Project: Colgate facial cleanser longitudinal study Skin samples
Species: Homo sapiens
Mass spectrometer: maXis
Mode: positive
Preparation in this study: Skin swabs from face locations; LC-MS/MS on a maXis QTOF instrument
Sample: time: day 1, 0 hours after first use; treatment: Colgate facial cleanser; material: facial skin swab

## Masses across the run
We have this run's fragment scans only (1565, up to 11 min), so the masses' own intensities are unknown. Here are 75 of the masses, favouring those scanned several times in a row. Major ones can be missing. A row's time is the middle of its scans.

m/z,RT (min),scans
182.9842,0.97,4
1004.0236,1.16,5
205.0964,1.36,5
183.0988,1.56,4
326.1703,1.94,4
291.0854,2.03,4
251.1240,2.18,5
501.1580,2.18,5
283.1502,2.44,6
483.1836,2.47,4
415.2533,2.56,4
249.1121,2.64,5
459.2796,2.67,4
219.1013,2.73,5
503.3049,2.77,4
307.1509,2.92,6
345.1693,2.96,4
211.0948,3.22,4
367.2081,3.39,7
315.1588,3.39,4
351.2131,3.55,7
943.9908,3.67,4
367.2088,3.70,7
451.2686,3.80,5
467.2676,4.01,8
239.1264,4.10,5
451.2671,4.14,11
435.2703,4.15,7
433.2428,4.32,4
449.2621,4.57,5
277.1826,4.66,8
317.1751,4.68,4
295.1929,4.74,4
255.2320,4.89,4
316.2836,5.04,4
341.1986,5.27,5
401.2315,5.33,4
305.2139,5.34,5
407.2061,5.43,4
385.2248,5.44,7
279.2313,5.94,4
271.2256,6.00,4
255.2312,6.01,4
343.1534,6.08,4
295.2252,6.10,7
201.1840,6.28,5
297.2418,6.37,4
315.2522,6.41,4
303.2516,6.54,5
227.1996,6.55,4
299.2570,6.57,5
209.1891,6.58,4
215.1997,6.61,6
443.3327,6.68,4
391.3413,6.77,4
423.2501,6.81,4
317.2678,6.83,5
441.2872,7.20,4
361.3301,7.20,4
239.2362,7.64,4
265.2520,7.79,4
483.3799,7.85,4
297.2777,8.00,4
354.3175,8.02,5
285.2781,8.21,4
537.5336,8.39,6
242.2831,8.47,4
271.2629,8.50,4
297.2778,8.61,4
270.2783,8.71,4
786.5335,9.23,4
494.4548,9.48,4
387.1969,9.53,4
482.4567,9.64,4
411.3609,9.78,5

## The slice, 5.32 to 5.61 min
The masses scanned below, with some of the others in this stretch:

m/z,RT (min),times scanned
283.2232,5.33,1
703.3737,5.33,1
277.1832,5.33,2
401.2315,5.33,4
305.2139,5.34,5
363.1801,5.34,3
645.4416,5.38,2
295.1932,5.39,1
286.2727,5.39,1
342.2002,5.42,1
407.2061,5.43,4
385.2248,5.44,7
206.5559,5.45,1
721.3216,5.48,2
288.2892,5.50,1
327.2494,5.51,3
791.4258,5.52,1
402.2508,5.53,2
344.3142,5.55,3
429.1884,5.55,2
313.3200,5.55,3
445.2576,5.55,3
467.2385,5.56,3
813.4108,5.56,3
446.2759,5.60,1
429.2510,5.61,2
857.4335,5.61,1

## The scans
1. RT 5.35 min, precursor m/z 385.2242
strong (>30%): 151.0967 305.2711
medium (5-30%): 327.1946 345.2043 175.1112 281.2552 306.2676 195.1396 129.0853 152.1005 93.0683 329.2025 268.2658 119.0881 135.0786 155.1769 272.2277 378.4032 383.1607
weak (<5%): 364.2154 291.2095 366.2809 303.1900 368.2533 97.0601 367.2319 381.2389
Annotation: Tentatively 2-[2-(2-undecoxyethoxy)ethoxy]ethyl hydrogen sulfate, CCCCCCCCCCCOCCOCCOCCOS(=O)(=O)O or a related isomer (C17H36O7S, [M+H]+). A better scan would help confirm this.
Assigned peaks:
- 175.1112 C12H15O+
- 151.0967 C6H15O4+
- 119.0881 C6H15S+

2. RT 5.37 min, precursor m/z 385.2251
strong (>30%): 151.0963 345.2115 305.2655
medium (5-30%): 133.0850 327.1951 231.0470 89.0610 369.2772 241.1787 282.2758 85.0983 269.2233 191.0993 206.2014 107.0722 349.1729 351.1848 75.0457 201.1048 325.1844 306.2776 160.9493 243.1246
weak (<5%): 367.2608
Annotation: Composition C17H37O7S+; not identified further. A better scan would help confirm this.

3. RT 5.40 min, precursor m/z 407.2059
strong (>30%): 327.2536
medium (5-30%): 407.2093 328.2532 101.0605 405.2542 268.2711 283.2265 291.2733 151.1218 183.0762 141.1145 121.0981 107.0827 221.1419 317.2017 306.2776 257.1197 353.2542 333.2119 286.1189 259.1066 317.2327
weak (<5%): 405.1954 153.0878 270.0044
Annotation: Appears at about the same time as scan 1, and together they fit one molecule, C17H36O7S, as [M+H]+ there and [M+Na]+ here. So this ion is probably C17H36NaO7S+.

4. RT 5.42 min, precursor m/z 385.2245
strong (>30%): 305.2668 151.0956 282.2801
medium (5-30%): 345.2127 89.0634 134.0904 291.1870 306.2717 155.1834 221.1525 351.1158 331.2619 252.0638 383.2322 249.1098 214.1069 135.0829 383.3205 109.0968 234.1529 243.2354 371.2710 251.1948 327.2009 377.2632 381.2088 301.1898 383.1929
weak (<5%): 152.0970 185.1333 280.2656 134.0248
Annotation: Tentatively 2-[2-(2-undecoxyethoxy)ethoxy]ethyl hydrogen sulfate, CCCCCCCCCCCOCCOCCOCCOS(=O)(=O)O or a related isomer (C17H36O7S, [M+H]+). Likely class: Organic sulfuric acids and derivatives. A better scan would help confirm this.
Assigned peaks:
- 305.2668 C17H37O4+ (SO3 lost)
- 221.1525 C14H21O2+
- 151.0956 C6H15O4+
- 135.0829 C6H15OS+

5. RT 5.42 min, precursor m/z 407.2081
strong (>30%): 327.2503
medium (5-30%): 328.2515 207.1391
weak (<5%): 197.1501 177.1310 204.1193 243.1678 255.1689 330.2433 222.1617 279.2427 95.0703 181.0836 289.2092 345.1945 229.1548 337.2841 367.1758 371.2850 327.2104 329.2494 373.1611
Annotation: Elutes with scan 1, and the two masses fit one molecule, C17H36O7S, as [M+H]+ there and [M+Na]+ here. That would make the ion C17H36NaO7S+.
Candidates for C17H36O7S [M+Na]+, with the chance of each:
- 2-[2-(2-undecoxyethoxy)ethoxy]ethyl hydrogen sulfate, CCCCCCCCCCCOCCOCCOCCOS(=O)(=O)O: 0.46
- none of these: 0.54
Assigned peaks:
- 327.2503 C17H36NaO4+ (SO3 lost)
- 207.1391 C13H19O2+
- 197.1501 C10H22NaO2+
- 177.1310 C9H21OS+

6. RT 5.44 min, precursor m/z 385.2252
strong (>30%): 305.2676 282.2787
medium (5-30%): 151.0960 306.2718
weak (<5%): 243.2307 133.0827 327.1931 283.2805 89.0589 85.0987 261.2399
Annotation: Tentatively 2-[2-(2-undecoxyethoxy)ethoxy]ethyl hydrogen sulfate, CCCCCCCCCCCOCCOCCOCCOS(=O)(=O)O or a related isomer (C17H36O7S, [M+H]+). Likely class: Organic sulfuric acids and derivatives. A better scan would help confirm this.
Assigned peaks:
- 305.2676 C17H37O4+ (SO3 lost)
- 243.2307 C15H31O2+
- 151.0960 C6H15O4+

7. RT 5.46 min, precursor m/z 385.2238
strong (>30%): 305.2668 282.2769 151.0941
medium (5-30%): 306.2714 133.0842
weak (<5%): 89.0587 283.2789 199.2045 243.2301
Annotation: Tentatively 2-[2-(2-undecoxyethoxy)ethoxy]ethyl hydrogen sulfate, CCCCCCCCCCCOCCOCCOCCOS(=O)(=O)O or a related isomer (C17H36O7S, [M+H]+). A better scan would help confirm this.
Assigned peaks:
- 305.2668 C17H37O4+ (SO3 lost)
- 89.0587 C4H9O2+

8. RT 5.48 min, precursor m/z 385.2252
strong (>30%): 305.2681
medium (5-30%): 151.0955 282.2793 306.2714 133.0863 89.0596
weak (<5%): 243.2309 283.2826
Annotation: Tentatively 2-[2-(2-undecoxyethoxy)ethoxy]ethyl hydrogen sulfate, CCCCCCCCCCCOCCOCCOCCOS(=O)(=O)O or a related isomer (C17H36O7S, [M+H]+).
Assigned peaks:
- 305.2681 C17H37O4+ (SO3 lost)
- 151.0955 C6H15O4+
- 133.0863 C6H13O3+
- 89.0596 C4H9O2+

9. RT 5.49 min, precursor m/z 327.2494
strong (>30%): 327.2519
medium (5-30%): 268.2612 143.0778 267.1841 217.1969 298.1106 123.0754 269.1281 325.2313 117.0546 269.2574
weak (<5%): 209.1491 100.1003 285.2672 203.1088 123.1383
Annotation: Tentative composition C19H35O4+. A better scan would help confirm this.

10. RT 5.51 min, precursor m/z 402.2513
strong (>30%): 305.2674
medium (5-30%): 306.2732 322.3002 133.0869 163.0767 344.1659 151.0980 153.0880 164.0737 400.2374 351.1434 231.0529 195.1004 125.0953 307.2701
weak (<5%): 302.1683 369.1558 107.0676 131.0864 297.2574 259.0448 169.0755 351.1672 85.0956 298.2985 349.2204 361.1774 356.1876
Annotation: Likely formula C17H36O7S ([M+NH4]+, ion C17H40NO7S+).
Candidates for C17H36O7S [M+NH4]+, with the chance of each:
- 2-[2-(2-undecoxyethoxy)ethoxy]ethyl hydrogen sulfate, CCCCCCCCCCCOCCOCCOCCOS(=O)(=O)O: 0.47
- none of these: 0.53
Assigned peaks:
- 305.2674 C17H37O4+ (H3NO3S lost)
- 231.0529 C6H15O7S+
- 195.1004 C11H15O3+
- 164.0737 C6H14NO2S+
- 133.0869 C6H13O3+
- 131.0864 C10H11+
- 125.0953 C8H13O+

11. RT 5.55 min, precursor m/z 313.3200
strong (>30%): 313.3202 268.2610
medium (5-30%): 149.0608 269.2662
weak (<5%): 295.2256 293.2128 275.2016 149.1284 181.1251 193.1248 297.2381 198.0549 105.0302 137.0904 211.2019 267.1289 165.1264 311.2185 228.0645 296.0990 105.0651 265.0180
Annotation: Tentatively N-[3-(dimethylamino)propyl]tetradecanamide, CCCCCCCCCCCCCC(=O)NCCCN(C)C or a related isomer (C19H40N2O, [M+H]+).
Candidates for C19H40N2O [M+H]+, with the chance of each:
- N-[3-(dimethylamino)propyl]tetradecanamide, CCCCCCCCCCCCCC(=O)NCCCN(C)C: 0.41
- N-[2-(dimethylamino)ethyl]pentadecanamide, CCCCCCCCCCCCCCC(=O)NCCN(C)C: 0.06
- none of these: 0.53
Assigned peaks:
- 313.3202 C19H41N2O+ precursor
- 268.2610 C17H34NO+ (C2H7N lost)
- 165.1264 C11H17O+

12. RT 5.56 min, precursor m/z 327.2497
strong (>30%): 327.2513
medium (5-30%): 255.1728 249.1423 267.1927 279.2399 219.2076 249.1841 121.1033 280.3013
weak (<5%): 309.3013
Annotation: Tentative composition C19H35O4+. A better scan would help confirm this.

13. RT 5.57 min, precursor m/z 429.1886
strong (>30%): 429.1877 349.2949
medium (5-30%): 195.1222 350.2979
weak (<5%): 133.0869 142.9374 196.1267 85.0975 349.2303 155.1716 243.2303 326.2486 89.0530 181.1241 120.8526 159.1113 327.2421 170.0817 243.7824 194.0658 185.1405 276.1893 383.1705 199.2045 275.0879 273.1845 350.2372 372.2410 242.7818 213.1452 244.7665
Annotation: Appears at about the same time as scan 10, and together they fit one molecule, C17H36O7S, as [M+NH4]+ there and [M+2Na-H]+ here. Going by this scan only: Tentative composition C22H30NaO7+. A better scan would help confirm this.

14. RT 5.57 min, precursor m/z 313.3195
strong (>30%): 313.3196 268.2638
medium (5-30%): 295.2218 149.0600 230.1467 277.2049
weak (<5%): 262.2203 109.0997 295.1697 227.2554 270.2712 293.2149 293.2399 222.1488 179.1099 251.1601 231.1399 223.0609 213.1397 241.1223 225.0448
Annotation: Likely formula C19H40N2O ([M+H]+, ion C19H41N2O+). A better scan would help confirm this.
Candidates for C19H40N2O [M+H]+, with the chance of each:
- N-[3-(dimethylamino)propyl]tetradecanamide, CCCCCCCCCCCCCC(=O)NCCCN(C)C: 0.11
- none of these: 0.89
Assigned peaks:
- 313.3196 C19H41N2O+ precursor
- 268.2638 C17H34NO+ (C2H7N lost)
- 109.0997 C8H13+

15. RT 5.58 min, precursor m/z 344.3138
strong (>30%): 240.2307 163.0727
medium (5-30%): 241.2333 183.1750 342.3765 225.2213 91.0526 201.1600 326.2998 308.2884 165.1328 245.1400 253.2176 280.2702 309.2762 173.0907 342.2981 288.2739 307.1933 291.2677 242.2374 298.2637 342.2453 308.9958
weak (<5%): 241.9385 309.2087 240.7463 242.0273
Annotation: Tentative composition C20H42NO3+.

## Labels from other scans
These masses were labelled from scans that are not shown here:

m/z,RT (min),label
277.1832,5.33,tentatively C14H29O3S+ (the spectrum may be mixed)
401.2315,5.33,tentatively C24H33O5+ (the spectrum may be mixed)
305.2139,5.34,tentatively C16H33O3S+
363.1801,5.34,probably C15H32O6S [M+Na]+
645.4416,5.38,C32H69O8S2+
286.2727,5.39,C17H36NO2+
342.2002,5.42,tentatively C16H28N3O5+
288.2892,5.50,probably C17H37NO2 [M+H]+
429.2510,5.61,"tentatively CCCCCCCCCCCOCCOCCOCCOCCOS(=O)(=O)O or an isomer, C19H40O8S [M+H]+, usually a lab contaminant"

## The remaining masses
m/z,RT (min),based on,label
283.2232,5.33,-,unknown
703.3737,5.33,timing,probably [2M+Na]+ of the molecule that gives 363.1801 (C15H32O6S)
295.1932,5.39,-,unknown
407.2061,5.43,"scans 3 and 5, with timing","probably [M+Na]+ of the molecule that gives 385.2248 (C17H36O7S), usually a lab contaminant"
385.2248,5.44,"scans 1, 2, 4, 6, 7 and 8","tentatively 2-[2-(2-undecoxyethoxy)ethoxy]ethyl hydrogen sulfate or an isomer, C17H36O7S [M+H]+, usually a lab contaminant"
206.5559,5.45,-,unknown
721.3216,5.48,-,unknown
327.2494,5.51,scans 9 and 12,tentatively C19H35O4+
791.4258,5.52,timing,"probably [2M+Na]+ of the molecule that gives 385.2248 (C17H36O7S), usually a lab contaminant"
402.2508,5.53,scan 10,"probably C17H36O7S [M+NH4]+, in a PEG-type series, so probably a contaminant"
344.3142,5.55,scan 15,tentatively C20H42NO3+
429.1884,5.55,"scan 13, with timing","tentatively C22H30NaO7+, though it may just be [M+2Na-H]+ of the molecule that gives 402.2508 (C17H36O7S)"
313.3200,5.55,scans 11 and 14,"tentatively N-[3-(dimethylamino)propyl]tetradecanamide or an isomer, C19H40N2O [M+H]+, usually a lab contaminant"
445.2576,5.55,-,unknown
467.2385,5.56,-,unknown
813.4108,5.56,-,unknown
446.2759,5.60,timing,"probably [M+NH4]+ of the molecule that gives 429.2510 (tentatively CCCCCCCCCCCOCCOCCOCCOCCOS(=O)(=O)O or an isomer), usually a lab contaminant"
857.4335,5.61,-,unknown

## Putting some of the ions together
- At 5.34 min, 2 masses probably come from one molecule, C15H32O6S: 363.1801 [M+Na]+ and 703.3737 [2M+Na]+.
- At 5.44 min, 3 masses probably come from one molecule, tentatively 2-[2-(2-undecoxyethoxy)ethoxy]ethyl hydrogen sulfate or an isomer (C17H36O7S), usually a lab contaminant: 385.2248 [M+H]+, 407.2061 [M+Na]+ and 791.4258 [2M+Na]+.
- At 5.61 min, 2 masses probably come from one molecule, tentatively CCCCCCCCCCCOCCOCCOCCOCCOS(=O)(=O)O or an isomer (C19H40O8S), usually a lab contaminant: 429.2510 [M+H]+ and 446.2759 [M+NH4]+.